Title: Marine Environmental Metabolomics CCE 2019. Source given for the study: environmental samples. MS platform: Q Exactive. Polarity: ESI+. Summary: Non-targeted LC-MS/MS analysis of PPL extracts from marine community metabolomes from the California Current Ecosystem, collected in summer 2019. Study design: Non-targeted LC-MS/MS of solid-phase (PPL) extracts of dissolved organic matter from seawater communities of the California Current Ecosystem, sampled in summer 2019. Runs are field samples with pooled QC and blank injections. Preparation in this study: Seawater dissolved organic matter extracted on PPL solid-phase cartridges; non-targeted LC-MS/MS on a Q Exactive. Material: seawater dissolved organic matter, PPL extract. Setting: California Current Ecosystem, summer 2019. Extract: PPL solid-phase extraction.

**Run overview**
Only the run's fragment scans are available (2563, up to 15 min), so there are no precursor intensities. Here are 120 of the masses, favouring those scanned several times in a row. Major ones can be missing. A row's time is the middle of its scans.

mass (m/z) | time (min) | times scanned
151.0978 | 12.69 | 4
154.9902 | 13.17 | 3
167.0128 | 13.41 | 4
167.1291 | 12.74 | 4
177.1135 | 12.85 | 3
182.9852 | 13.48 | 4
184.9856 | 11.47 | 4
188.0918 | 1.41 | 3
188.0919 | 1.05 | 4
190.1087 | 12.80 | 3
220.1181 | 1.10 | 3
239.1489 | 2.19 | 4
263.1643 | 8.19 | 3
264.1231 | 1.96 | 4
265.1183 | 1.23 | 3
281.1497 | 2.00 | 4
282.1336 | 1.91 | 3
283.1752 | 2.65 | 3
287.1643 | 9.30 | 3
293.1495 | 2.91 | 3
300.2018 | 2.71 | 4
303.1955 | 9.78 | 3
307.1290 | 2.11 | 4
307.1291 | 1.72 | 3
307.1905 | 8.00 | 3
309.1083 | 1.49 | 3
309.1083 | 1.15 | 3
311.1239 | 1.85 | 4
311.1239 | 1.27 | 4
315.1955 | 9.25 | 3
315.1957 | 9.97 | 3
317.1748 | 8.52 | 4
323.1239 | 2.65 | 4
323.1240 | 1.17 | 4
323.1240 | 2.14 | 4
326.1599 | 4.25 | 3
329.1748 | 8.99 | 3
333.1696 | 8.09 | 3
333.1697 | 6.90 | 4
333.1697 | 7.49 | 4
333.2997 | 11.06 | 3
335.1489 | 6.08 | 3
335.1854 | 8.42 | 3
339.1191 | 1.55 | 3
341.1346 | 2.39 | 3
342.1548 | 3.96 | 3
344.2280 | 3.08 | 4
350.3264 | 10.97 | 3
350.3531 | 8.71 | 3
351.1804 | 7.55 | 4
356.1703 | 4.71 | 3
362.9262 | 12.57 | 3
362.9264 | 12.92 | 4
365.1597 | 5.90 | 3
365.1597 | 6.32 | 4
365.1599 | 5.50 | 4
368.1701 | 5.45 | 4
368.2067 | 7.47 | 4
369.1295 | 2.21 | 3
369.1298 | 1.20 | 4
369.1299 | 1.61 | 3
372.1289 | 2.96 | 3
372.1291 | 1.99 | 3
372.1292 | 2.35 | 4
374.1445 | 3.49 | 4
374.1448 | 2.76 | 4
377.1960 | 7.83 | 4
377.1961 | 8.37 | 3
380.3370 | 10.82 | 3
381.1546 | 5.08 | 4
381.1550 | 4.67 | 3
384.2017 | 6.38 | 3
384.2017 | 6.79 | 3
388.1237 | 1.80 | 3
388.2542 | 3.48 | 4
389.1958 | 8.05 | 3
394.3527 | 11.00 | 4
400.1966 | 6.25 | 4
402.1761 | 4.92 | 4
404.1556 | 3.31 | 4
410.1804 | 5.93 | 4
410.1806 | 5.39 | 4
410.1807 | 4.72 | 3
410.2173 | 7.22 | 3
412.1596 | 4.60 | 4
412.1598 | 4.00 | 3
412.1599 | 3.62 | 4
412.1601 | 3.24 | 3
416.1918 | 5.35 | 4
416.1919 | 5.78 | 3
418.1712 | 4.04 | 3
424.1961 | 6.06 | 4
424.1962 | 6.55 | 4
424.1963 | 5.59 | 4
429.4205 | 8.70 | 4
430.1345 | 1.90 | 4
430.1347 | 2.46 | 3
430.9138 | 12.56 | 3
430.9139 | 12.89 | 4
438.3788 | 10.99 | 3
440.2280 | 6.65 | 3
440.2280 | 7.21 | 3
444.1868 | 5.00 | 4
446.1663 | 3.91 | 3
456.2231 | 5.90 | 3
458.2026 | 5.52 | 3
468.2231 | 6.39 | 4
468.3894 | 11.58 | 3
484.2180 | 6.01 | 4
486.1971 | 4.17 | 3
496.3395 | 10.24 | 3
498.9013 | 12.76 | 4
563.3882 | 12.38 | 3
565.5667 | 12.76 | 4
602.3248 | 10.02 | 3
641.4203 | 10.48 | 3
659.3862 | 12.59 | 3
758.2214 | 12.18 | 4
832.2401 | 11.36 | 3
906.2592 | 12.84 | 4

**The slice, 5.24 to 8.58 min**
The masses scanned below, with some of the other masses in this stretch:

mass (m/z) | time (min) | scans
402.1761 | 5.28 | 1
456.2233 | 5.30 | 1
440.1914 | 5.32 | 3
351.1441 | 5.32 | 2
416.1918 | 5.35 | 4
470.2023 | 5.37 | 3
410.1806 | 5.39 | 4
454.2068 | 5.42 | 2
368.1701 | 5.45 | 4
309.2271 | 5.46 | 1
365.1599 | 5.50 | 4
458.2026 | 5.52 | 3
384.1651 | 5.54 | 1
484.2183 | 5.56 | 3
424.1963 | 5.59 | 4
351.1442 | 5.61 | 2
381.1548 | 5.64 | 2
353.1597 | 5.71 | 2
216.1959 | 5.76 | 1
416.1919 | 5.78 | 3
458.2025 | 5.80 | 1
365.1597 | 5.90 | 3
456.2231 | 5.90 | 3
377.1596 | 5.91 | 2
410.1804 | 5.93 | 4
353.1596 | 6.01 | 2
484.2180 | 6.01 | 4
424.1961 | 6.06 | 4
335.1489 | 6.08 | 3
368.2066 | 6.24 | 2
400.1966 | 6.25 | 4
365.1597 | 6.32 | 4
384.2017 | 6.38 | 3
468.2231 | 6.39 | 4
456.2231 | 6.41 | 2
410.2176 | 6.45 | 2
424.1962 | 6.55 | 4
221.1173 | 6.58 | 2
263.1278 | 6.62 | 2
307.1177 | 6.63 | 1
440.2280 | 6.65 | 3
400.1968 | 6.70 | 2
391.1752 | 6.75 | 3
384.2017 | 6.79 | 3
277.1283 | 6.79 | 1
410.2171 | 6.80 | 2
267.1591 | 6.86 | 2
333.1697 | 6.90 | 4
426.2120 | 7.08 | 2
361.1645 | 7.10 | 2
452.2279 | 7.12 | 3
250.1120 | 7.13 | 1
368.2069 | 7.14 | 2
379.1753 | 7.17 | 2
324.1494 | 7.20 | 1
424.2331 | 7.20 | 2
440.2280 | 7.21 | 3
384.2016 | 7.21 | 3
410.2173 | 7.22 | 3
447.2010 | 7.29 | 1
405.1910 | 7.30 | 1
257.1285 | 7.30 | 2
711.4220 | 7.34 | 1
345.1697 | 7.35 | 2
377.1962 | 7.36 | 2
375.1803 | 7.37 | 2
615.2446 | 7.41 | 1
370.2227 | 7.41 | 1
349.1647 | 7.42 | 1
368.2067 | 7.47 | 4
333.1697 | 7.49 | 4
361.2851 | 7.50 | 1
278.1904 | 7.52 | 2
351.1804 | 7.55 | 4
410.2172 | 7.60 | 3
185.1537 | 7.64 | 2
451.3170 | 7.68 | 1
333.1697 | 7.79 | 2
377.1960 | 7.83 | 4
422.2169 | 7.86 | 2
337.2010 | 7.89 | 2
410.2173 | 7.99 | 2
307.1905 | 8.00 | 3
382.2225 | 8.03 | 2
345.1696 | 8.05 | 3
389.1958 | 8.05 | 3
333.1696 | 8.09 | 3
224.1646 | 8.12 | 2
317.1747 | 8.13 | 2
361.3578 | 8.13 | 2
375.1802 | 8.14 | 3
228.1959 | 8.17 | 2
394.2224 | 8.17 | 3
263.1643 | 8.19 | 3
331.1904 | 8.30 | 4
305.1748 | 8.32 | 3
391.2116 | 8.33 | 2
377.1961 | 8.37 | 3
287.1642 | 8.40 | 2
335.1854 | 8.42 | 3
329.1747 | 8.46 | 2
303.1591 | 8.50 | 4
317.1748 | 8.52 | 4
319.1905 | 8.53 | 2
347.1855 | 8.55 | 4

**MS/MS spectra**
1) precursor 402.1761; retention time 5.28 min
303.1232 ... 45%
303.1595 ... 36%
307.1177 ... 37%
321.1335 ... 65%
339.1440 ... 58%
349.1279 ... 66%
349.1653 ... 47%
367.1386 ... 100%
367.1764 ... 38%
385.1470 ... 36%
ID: Likely formula C18H24O9 ([M+NH4]+, ion C18H28NO9+). Estimated probability 0.95.
Peaks:
m/z 303.1232 C17H19O5+
m/z 307.1177 C16H19O6+
m/z 321.1335 C17H21O6+
m/z 339.1440 C17H23O7+

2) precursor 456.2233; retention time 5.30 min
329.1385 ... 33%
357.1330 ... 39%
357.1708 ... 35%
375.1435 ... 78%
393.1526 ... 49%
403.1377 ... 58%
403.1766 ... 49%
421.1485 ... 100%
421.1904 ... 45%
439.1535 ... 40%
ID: Likely formula C22H30O9 ([M+NH4]+, ion C22H34NO9+).

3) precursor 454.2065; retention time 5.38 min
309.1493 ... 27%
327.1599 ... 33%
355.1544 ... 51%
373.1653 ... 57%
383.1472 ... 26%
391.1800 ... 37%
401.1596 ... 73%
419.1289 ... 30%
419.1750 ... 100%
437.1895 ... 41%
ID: Likely formula C22H28O9 ([M+NH4]+, ion C22H32NO9+). Estimated probability 0.95. Class: Prenol lipids.
Peaks:
m/z 309.1493 C20H21O3+
m/z 327.1599 C20H23O4+
m/z 355.1544 C21H23O5+
m/z 373.1653 C21H25O6+
m/z 401.1596 C22H25O7+

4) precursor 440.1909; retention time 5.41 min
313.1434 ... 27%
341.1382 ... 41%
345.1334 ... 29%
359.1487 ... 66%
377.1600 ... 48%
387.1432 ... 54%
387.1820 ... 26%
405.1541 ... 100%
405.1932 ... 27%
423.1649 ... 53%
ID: Likely formula C21H26O9 ([M+NH4]+, ion C21H30NO9+).

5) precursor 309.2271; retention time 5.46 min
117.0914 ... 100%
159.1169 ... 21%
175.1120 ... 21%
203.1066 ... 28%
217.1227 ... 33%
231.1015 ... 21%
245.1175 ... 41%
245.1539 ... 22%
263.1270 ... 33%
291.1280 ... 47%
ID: Likely formula C15H32O6 ([M+H]+, ion C15H33O6+). Much of the strong signal is not assigned to this ion.

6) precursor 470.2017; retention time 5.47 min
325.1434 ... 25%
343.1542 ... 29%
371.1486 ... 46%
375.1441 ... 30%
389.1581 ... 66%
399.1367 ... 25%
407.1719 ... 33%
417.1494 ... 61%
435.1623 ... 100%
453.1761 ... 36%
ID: Likely formula C22H28O10 ([M+NH4]+, ion C22H32NO10+). Estimated probability 0.95.
Peaks:
m/z 343.1542 C20H23O5+
m/z 375.1441 C20H23O7+
m/z 407.1719 C21H27O8+
m/z 453.1761 C22H29O10+

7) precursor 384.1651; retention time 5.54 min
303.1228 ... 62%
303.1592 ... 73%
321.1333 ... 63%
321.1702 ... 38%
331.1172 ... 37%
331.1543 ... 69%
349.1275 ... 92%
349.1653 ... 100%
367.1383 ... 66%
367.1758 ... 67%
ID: Likely formula C18H22O8 ([M+NH4]+, ion C18H26NO8+).

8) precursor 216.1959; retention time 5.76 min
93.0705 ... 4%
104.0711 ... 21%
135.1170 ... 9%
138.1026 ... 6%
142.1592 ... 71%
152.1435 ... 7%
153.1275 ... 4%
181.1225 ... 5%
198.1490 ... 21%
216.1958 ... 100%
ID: Likely formula C12H25NO2 ([M+H]+, ion C12H26NO2+). Estimated probability 0.89. Class: Carboxylic acids and derivatives.
Peaks:
m/z 93.0705 C7H9+
m/z 104.0711 C4H10NO2+
m/z 135.1170 C10H15+
m/z 142.1592 C9H20N+
m/z 152.1435 C10H18N+
m/z 153.1275 C10H17O+
m/z 216.1958 C12H26NO2+ (precursor)

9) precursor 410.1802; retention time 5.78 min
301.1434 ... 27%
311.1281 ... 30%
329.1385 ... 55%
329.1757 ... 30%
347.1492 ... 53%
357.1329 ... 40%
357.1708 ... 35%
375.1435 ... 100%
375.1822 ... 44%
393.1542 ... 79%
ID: Likely formula C20H24O8 ([M+NH4]+, ion C20H28NO8+).

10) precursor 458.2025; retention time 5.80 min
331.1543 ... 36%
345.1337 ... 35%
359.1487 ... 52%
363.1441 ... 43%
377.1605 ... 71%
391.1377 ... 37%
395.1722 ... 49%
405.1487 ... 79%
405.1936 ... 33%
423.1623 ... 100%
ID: Likely formula C21H28O10 ([M+NH4]+, ion C21H32NO10+). Estimated probability 0.96.
Peaks:
m/z 331.1543 C19H23O5+
m/z 345.1337 C19H21O6+
m/z 363.1441 C19H23O7+
m/z 377.1605 C20H25O7+
m/z 395.1722 C20H27O8+

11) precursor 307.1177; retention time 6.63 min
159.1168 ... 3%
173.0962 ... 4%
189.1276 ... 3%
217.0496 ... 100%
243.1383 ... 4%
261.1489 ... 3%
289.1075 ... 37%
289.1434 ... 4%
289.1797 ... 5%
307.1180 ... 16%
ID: Likely formula C16H18O6 ([M+H]+, ion C16H19O6+). Estimated probability 0.90.
Peaks:
m/z 217.0496 C12H9O4+
m/z 289.1075 C16H17O5+
m/z 307.1180 C16H19O6+ (precursor)

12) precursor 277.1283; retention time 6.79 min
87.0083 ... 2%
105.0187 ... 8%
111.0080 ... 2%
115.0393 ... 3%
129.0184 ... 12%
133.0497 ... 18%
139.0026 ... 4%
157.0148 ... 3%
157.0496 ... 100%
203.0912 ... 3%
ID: Putatively Triethyl citrate (C12H20O7, [M+H]+): CCOC(=O)CC(O)(CC(=O)OCC)C(=O)OCC. Compound class: Organic acids and derivatives > Carboxylic acids and derivatives.
Peaks:
m/z 87.0083 C3H3O3+
m/z 105.0187 C3H5O4+
m/z 111.0080 C5H3O3+
m/z 115.0393 C5H7O3+
m/z 129.0184 C5H5O4+
m/z 133.0497 C5H9O4+
m/z 157.0496 C7H9O4+
m/z 203.0912 C9H15O5+

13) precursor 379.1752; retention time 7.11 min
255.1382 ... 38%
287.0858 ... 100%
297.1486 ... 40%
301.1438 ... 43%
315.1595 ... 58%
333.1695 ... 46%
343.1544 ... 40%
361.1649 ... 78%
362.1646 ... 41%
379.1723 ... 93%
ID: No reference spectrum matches. No formula scored well. Losses from the precursor: H2O to 361.1649, 2 H2O to 343.1544, CH2O2 + H2O to 315.1595.

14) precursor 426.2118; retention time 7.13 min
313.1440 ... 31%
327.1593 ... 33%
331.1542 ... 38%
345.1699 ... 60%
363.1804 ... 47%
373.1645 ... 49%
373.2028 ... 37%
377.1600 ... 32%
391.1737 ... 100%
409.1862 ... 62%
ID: Likely formula C21H28O8 ([M+NH4]+, ion C21H32NO8+). Estimated probability 0.98.
Peaks:
m/z 313.1440 C19H21O4+
m/z 327.1593 C20H23O4+
m/z 331.1542 C19H23O5+
m/z 345.1699 C20H25O5+
m/z 363.1804 C20H27O6+
m/z 377.1600 C20H25O7+
m/z 409.1862 C21H29O8+

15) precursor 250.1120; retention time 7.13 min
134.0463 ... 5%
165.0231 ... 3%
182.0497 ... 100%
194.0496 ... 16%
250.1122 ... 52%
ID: [M+H]+ of C11H15N5S; best candidate, uncertain: N-(3-methylbut-2-enyl)-2-methylsulfanyl-7H-purin-6-amine, CSc1nc(NCC=C(C)C)c2[nH]cnc2n1. Estimated probability 0.61.
Peaks:
m/z 134.0463 C5H4N5+
m/z 182.0497 C6H8N5S+
m/z 194.0496 C7H8N5S+
m/z 250.1122 C11H16N5S+ (precursor)
Possible structures for C11H15N5S [M+H]+ (probability):
N-(3-methylbut-2-enyl)-2-methylsulfanyl-7H-purin-6-amine, CSc1nc(NCC=C(C)C)c2[nH]cnc2n1 61%
none of these 39%

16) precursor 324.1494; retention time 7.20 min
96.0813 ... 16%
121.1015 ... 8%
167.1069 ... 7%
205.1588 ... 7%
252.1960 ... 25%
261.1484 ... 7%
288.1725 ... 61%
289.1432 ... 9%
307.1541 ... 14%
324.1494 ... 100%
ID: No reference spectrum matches. No formula scored well. Small ions: 121.1015 C9H13+, 96.0813 C6H10N+.

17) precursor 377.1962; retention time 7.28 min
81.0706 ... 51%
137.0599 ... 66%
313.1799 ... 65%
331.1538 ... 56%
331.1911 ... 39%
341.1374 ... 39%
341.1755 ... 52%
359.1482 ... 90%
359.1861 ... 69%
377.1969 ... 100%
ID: Likely formula C21H28O6 ([M+H]+, ion C21H29O6+). Estimated probability 0.86.
Peaks:
m/z 81.0706 C6H9+
m/z 137.0599 C8H9O2+
m/z 313.1799 C20H25O3+
m/z 331.1911 C20H27O4+
m/z 341.1755 C21H25O4+
m/z 359.1861 C21H27O5+
m/z 377.1969 C21H29O6+ (precursor)

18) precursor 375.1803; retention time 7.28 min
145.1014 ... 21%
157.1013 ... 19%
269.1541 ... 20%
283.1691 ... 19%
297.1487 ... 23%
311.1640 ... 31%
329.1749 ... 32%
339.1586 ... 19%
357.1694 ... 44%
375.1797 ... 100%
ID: Composition C21H27O6+; not identified further. Estimated probability 0.99.
Peaks:
m/z 157.1013 C12H13+
m/z 269.1541 C18H21O2+
m/z 297.1487 C19H21O3+
m/z 329.1749 C20H25O4+
m/z 375.1797 C21H27O6+ (precursor)

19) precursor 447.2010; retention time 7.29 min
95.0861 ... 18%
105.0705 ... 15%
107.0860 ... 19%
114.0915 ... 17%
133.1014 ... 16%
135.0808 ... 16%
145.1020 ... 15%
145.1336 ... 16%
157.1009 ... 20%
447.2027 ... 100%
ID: Composition C24H31O8+; not identified further. A better scan would help confirm this. Estimated probability 0.93.
Peaks:
m/z 95.0861 C7H11+
m/z 105.0705 C8H9+
m/z 107.0860 C8H11+
m/z 133.1014 C10H13+
m/z 135.0808 C9H11O+
m/z 157.1009 C12H13+
m/z 447.2027 C24H31O8+ (precursor)

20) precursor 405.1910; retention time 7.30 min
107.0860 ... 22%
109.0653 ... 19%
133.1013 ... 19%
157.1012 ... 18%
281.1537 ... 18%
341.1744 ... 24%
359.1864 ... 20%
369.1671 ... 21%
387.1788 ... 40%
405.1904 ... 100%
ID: Likely formula C22H28O7 ([M+H]+, ion C22H29O7+). Estimated probability 0.88.
Peaks:
m/z 107.0860 C8H11+
m/z 109.0653 C7H9O+
m/z 133.1013 C10H13+
m/z 157.1012 C12H13+
m/z 281.1537 C19H21O2+
m/z 359.1864 C21H27O5+
m/z 405.1904 C22H29O7+ (precursor)

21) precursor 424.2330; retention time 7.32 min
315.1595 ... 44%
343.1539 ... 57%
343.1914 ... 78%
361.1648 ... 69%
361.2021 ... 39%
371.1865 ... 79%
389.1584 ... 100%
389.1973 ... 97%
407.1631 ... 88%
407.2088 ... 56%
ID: Likely formula C22H30O7 ([M+NH4]+, ion C22H34NO7+). Estimated probability 0.96.
Peaks:
m/z 315.1595 C19H23O4+
m/z 343.1914 C21H27O4+
m/z 361.1648 C20H25O6+
m/z 361.2021 C21H29O5+
m/z 371.1865 C22H27O5+
m/z 389.1973 C22H29O6+
m/z 407.2088 C22H31O7+

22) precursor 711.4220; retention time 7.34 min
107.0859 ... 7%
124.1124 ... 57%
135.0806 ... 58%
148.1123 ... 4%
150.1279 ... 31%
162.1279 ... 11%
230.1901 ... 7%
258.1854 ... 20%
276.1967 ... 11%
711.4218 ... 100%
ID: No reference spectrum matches. Ranked ion formulas (unconfirmed): C40H59N2O9+, score 0.20. Small ions: 162.1279 C11H16N+, 150.1279 C10H16N+, 148.1123 C10H14N+, 135.0806 C9H11O+, 124.1124 C8H14N+, 107.0859 C8H11+.

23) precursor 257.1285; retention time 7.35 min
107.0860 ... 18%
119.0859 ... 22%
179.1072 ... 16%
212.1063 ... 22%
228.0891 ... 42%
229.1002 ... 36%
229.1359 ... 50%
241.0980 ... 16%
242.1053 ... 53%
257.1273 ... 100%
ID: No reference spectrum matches. No formula scored well. Small ions: 119.0859 C9H11+, 107.0860 C8H11+.

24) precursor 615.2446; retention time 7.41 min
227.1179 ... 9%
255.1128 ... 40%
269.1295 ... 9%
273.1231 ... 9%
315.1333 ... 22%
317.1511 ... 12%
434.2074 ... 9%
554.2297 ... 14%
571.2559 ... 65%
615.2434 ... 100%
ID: Best formula C32H29F3N8O2 as [M+H]+; not identified further.
Peaks:
m/z 273.1231 C8H14FN8O2+
m/z 317.1511 C18H17N6+
m/z 554.2297 C31H27F3N7+
m/z 571.2559 C31H30F3N8+
m/z 615.2434 C32H30F3N8O2+ (precursor)

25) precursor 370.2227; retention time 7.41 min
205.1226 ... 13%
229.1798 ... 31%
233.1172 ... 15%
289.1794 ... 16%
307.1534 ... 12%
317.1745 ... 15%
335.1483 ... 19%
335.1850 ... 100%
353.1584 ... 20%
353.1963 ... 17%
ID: Likely formula C19H28O6 ([M+NH4]+, ion C19H32NO6+).

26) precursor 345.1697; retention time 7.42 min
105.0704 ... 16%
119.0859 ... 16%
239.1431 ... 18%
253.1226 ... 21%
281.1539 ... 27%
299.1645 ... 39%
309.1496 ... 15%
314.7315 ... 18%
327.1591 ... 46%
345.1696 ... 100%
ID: Composition C20H25O5+; not identified further. Estimated probability 1.00.
Peaks:
m/z 105.0704 C8H9+
m/z 119.0859 C9H11+
m/z 239.1431 C17H19O+
m/z 253.1226 C17H17O2+
m/z 281.1539 C19H21O2+
m/z 299.1645 C19H23O3+
m/z 309.1496 C20H21O3+
m/z 345.1696 C20H25O5+ (precursor)

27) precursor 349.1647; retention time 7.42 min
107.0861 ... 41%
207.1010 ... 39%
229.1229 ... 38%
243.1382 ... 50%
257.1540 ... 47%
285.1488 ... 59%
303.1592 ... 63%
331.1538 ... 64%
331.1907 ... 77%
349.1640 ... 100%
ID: Likely formula C19H24O6 ([M+H]+, ion C19H25O6+). Estimated probability 0.87.
Peaks:
m/z 107.0861 C8H11+
m/z 229.1229 C15H17O2+
m/z 243.1382 C16H19O2+
m/z 257.1540 C17H21O2+
m/z 285.1488 C18H21O3+
m/z 303.1592 C18H23O4+
m/z 349.1640 C19H25O6+ (precursor)

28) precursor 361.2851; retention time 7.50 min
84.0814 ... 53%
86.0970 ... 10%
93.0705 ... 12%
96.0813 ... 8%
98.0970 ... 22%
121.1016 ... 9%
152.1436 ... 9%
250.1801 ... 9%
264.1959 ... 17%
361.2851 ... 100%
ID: Ion formula probably C22H37N2O2+. This ion alone may not settle the call. Estimated probability 0.51.
Peaks:
m/z 84.0814 C5H10N+
m/z 86.0970 C5H12N+
m/z 93.0705 C7H9+
m/z 96.0813 C6H10N+
m/z 98.0970 C6H12N+
m/z 121.1016 C9H13+
m/z 152.1436 C10H18N+
m/z 250.1801 C15H24NO2+
m/z 264.1959 C16H26NO2+
m/z 361.2851 C22H37N2O2+ (precursor)

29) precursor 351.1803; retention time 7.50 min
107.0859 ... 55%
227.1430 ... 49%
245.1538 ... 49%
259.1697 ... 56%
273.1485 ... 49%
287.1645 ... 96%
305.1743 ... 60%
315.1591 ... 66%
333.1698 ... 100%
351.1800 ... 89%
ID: Likely formula C19H26O6 ([M+H]+, ion C19H27O6+). Estimated probability 0.89.
Peaks:
m/z 107.0859 C8H11+
m/z 227.1430 C16H19O+
m/z 245.1538 C16H21O2+
m/z 259.1697 C17H23O2+
m/z 273.1485 C17H21O3+
m/z 287.1645 C18H23O3+
m/z 333.1698 C19H25O5+
m/z 351.1800 C19H27O6+ (precursor)

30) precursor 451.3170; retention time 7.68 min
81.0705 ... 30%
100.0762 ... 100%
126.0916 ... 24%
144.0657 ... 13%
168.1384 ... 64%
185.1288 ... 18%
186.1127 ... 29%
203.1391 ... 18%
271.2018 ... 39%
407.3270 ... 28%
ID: Likely formula C25H42N2O5 ([M+H]+, ion C25H43N2O5+). Estimated probability 0.87.
Peaks:
m/z 81.0705 C6H9+
m/z 100.0762 C5H10NO+
m/z 126.0916 C7H12NO+
m/z 144.0657 C6H10NO3+
m/z 168.1384 C10H18NO+
m/z 185.1288 C9H17N2O2+
m/z 186.1127 C9H16NO3+
m/z 203.1391 C9H19N2O3+
m/z 271.2018 C14H27N2O3+
m/z 407.3270 C24H43N2O3+

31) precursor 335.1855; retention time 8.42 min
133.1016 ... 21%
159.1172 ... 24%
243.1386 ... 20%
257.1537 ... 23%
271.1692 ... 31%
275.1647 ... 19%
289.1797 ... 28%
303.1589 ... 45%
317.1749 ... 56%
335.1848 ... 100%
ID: Composition C19H27O5+; not identified further. Estimated probability 1.00.
Peaks:
m/z 133.1016 C10H13+
m/z 159.1172 C12H15+
m/z 243.1386 C16H19O2+
m/z 257.1537 C17H21O2+
m/z 275.1647 C17H23O3+
m/z 317.1749 C19H25O4+
m/z 335.1848 C19H27O5+ (precursor)

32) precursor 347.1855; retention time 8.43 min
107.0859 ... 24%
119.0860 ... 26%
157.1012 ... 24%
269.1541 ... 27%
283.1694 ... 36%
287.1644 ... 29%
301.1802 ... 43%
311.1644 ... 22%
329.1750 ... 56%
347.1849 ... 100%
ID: Composition C20H27O5+; not identified further. Estimated probability 1.00.
Peaks:
m/z 107.0859 C8H11+
m/z 119.0860 C9H11+
m/z 157.1012 C12H13+
m/z 269.1541 C18H21O2+
m/z 283.1694 C19H23O2+
m/z 287.1644 C18H23O3+
m/z 301.1802 C19H25O3+
m/z 311.1644 C20H23O3+
m/z 329.1750 C20H25O4+
m/z 347.1849 C20H27O5+ (precursor)

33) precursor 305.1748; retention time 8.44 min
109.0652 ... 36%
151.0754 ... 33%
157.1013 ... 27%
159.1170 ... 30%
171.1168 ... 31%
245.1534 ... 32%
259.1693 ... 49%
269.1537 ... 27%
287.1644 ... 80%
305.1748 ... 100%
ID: Composition C18H25O4+; not identified further. Estimated probability 1.00.
Peaks:
m/z 109.0652 C7H9O+
m/z 151.0754 C9H11O2+
m/z 157.1013 C12H13+
m/z 159.1170 C12H15+
m/z 171.1168 C13H15+
m/z 259.1693 C17H23O2+
m/z 269.1537 C18H21O2+
m/z 287.1644 C18H23O3+
m/z 305.1748 C18H25O4+ (precursor)

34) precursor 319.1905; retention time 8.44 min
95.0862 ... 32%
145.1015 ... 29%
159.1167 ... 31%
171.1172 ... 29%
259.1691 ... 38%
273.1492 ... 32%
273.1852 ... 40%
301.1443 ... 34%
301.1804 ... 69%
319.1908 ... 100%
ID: Composition C19H27O4+; not identified further. Estimated probability 1.00.
Peaks:
m/z 95.0862 C7H11+
m/z 159.1167 C12H15+
m/z 171.1172 C13H15+
m/z 273.1492 C17H21O3+
m/z 273.1852 C18H25O2+
m/z 301.1804 C19H25O3+
m/z 319.1908 C19H27O4+ (precursor)

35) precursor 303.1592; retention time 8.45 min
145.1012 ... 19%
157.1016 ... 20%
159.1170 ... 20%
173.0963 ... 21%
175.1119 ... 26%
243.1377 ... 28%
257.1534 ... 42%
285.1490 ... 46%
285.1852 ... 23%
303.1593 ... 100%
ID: Composition C18H23O4+; not identified further. Estimated probability 1.00.
Peaks:
m/z 157.1016 C12H13+
m/z 159.1170 C12H15+
m/z 173.0963 C12H13O+
m/z 175.1119 C12H15O+
m/z 285.1490 C18H21O3+
m/z 303.1593 C18H23O4+ (precursor)

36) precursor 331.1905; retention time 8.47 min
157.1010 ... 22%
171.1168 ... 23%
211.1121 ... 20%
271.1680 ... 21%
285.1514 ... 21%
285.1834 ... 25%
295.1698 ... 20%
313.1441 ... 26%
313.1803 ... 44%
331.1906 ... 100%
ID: Composition C20H27O4+; not identified further. Estimated probability 1.00.
Peaks:
m/z 157.1010 C12H13+
m/z 171.1168 C13H15+
m/z 211.1121 C15H15O+
m/z 295.1698 C20H23O2+
m/z 313.1803 C20H25O3+
m/z 331.1906 C20H27O4+ (precursor)

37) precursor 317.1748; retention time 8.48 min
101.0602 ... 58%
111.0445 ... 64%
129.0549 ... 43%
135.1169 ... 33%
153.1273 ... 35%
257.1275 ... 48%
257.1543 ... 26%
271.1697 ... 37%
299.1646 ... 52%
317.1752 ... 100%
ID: Composition C19H25O4+; not identified further. Estimated probability 0.99.
Peaks:
m/z 101.0602 C5H9O2+
m/z 111.0445 C6H7O2+
m/z 129.0549 C6H9O3+
m/z 135.1169 C10H15+
m/z 153.1273 C10H17O+
m/z 257.1543 C17H21O2+
m/z 271.1697 C18H23O2+
m/z 299.1646 C19H23O3+
m/z 317.1752 C19H25O4+ (precursor)

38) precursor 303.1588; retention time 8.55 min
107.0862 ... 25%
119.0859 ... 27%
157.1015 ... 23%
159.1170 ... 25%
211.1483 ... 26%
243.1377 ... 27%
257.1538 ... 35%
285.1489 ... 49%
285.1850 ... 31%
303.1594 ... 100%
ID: Composition C18H23O4+; not identified further. Estimated probability 1.00.
Peaks:
m/z 107.0862 C8H11+
m/z 119.0859 C9H11+
m/z 157.1015 C12H13+
m/z 159.1170 C12H15+
m/z 211.1483 C16H19+
m/z 257.1538 C17H21O2+
m/z 285.1489 C18H21O3+
m/z 303.1594 C18H23O4+ (precursor)

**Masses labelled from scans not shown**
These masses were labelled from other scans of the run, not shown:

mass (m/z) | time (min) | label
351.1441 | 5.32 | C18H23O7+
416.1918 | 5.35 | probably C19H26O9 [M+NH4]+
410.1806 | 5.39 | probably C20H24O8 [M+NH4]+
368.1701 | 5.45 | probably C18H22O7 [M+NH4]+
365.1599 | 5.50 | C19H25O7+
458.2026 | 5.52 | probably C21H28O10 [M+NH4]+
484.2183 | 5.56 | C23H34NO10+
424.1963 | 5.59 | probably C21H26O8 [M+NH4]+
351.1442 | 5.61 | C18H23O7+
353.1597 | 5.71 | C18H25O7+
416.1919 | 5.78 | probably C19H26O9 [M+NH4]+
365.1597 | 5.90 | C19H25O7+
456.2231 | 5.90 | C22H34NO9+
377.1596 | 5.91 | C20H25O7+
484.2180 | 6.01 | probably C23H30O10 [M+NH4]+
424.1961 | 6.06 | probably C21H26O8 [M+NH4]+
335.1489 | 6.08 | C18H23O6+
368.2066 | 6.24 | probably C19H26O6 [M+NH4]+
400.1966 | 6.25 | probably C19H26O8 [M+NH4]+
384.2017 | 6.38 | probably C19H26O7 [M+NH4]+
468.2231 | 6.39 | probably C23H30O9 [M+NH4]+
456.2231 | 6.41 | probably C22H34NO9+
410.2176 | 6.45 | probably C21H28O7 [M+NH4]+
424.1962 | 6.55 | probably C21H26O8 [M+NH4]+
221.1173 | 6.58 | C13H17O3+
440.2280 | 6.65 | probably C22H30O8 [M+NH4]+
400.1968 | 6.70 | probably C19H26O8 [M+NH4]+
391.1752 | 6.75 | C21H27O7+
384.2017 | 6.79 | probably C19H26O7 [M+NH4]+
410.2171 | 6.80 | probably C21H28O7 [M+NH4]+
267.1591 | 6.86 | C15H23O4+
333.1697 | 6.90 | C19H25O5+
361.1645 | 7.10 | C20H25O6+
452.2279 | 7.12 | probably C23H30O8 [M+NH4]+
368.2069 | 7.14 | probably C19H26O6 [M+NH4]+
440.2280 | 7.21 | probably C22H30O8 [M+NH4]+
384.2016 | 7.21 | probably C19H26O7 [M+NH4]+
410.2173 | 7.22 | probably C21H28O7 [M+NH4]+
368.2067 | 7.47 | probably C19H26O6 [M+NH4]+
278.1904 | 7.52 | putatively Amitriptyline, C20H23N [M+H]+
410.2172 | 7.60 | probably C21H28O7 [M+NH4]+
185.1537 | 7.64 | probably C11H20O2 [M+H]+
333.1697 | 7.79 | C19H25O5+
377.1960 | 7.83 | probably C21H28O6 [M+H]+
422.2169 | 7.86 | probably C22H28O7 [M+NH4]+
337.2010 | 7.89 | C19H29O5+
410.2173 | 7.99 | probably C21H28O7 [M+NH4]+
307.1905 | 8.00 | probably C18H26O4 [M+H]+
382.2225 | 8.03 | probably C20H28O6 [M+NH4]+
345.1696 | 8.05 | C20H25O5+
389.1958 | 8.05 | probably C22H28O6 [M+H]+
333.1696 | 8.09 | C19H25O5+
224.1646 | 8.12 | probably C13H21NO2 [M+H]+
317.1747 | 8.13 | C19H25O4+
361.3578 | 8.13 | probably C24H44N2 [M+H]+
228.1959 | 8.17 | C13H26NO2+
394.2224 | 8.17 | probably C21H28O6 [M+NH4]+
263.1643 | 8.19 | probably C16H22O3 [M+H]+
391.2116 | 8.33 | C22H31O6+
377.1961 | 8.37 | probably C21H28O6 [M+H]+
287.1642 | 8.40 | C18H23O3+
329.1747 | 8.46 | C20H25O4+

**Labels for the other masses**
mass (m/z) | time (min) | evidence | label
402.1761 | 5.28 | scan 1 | probably C18H24O9 [M+NH4]+
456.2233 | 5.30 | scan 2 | probably C22H30O9 [M+NH4]+
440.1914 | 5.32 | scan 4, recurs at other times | probably C21H26O9 [M+NH4]+ (perhaps background, or a peak's tail)
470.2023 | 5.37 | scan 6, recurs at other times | probably C22H28O10 [M+NH4]+ (perhaps background, or a peak's tail)
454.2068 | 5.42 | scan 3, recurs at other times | probably C22H28O9 [M+NH4]+ (perhaps background, or a peak's tail)
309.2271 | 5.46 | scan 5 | probably C15H32O6 [M+H]+ (the spectrum may be mixed)
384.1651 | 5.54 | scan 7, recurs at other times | probably C18H22O8 [M+NH4]+ (perhaps background, or a peak's tail)
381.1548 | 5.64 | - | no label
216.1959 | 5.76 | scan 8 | probably C12H25NO2 [M+H]+
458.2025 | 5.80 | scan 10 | probably C21H28O10 [M+NH4]+
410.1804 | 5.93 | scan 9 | probably C20H24O8 [M+NH4]+
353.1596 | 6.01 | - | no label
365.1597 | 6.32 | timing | probably [M+H-H2O]+ of the molecule that gives 400.1966 (C19H26O8)
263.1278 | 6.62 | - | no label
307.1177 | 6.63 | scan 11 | probably C16H18O6 [M+H]+
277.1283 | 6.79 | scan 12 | putatively Triethyl citrate, C12H20O7 [M+H]+, usually a lab contaminant
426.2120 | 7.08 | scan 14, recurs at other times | probably C21H28O8 [M+NH4]+ (perhaps background, or a peak's tail)
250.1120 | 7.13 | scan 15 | tentatively N-(3-methylbut-2-enyl)-2-methylsulfanyl-7H-purin-6-amine, C11H15N5S [M+H]+
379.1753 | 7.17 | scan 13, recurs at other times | no label (perhaps background, or a peak's tail)
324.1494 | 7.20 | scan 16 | no label
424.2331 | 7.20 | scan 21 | probably C22H30O7 [M+NH4]+
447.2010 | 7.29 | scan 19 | probably C24H31O8+
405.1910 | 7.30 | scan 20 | probably C22H28O7 [M+H]+
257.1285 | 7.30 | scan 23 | no label
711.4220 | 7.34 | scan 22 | no label
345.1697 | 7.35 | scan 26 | C20H25O5+
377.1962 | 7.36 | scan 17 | probably C21H28O6 [M+H]+
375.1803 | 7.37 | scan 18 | C21H27O6+
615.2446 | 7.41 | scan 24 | probably C32H29F3N8O2 [M+H]+
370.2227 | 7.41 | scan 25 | probably C19H28O6 [M+NH4]+
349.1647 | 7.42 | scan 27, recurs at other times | probably C19H24O6 [M+H]+ (perhaps background, or a peak's tail)
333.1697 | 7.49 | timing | probably [M+H-H2O]+ of the molecule that gives 351.1804 (C19H26O6)
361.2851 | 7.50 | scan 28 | tentatively C22H37N2O2+
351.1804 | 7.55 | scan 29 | probably C19H26O6 [M+H]+
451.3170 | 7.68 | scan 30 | probably C25H42N2O5 [M+H]+
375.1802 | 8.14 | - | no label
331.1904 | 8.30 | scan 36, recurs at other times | C20H27O4+ (perhaps background, or a peak's tail)
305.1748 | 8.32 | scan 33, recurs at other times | C18H25O4+ (perhaps background, or a peak's tail)
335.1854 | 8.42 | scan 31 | C19H27O5+
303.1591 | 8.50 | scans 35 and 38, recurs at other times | C18H23O4+ (perhaps background, or a peak's tail)
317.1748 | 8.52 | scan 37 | C19H25O4+
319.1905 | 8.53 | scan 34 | C19H27O4+
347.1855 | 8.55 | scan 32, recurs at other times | C20H27O5+ (perhaps background, or a peak's tail)

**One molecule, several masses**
- At 6.25 min, 2 masses probably come from one molecule, C19H26O8: 400.1966 [M+NH4]+ and 365.1597 [M+H-H2O]+.
- At 7.55 min, 2 masses probably come from one molecule, C19H26O6: 351.1804 [M+H]+ and 333.1697 [M+H-H2O]+.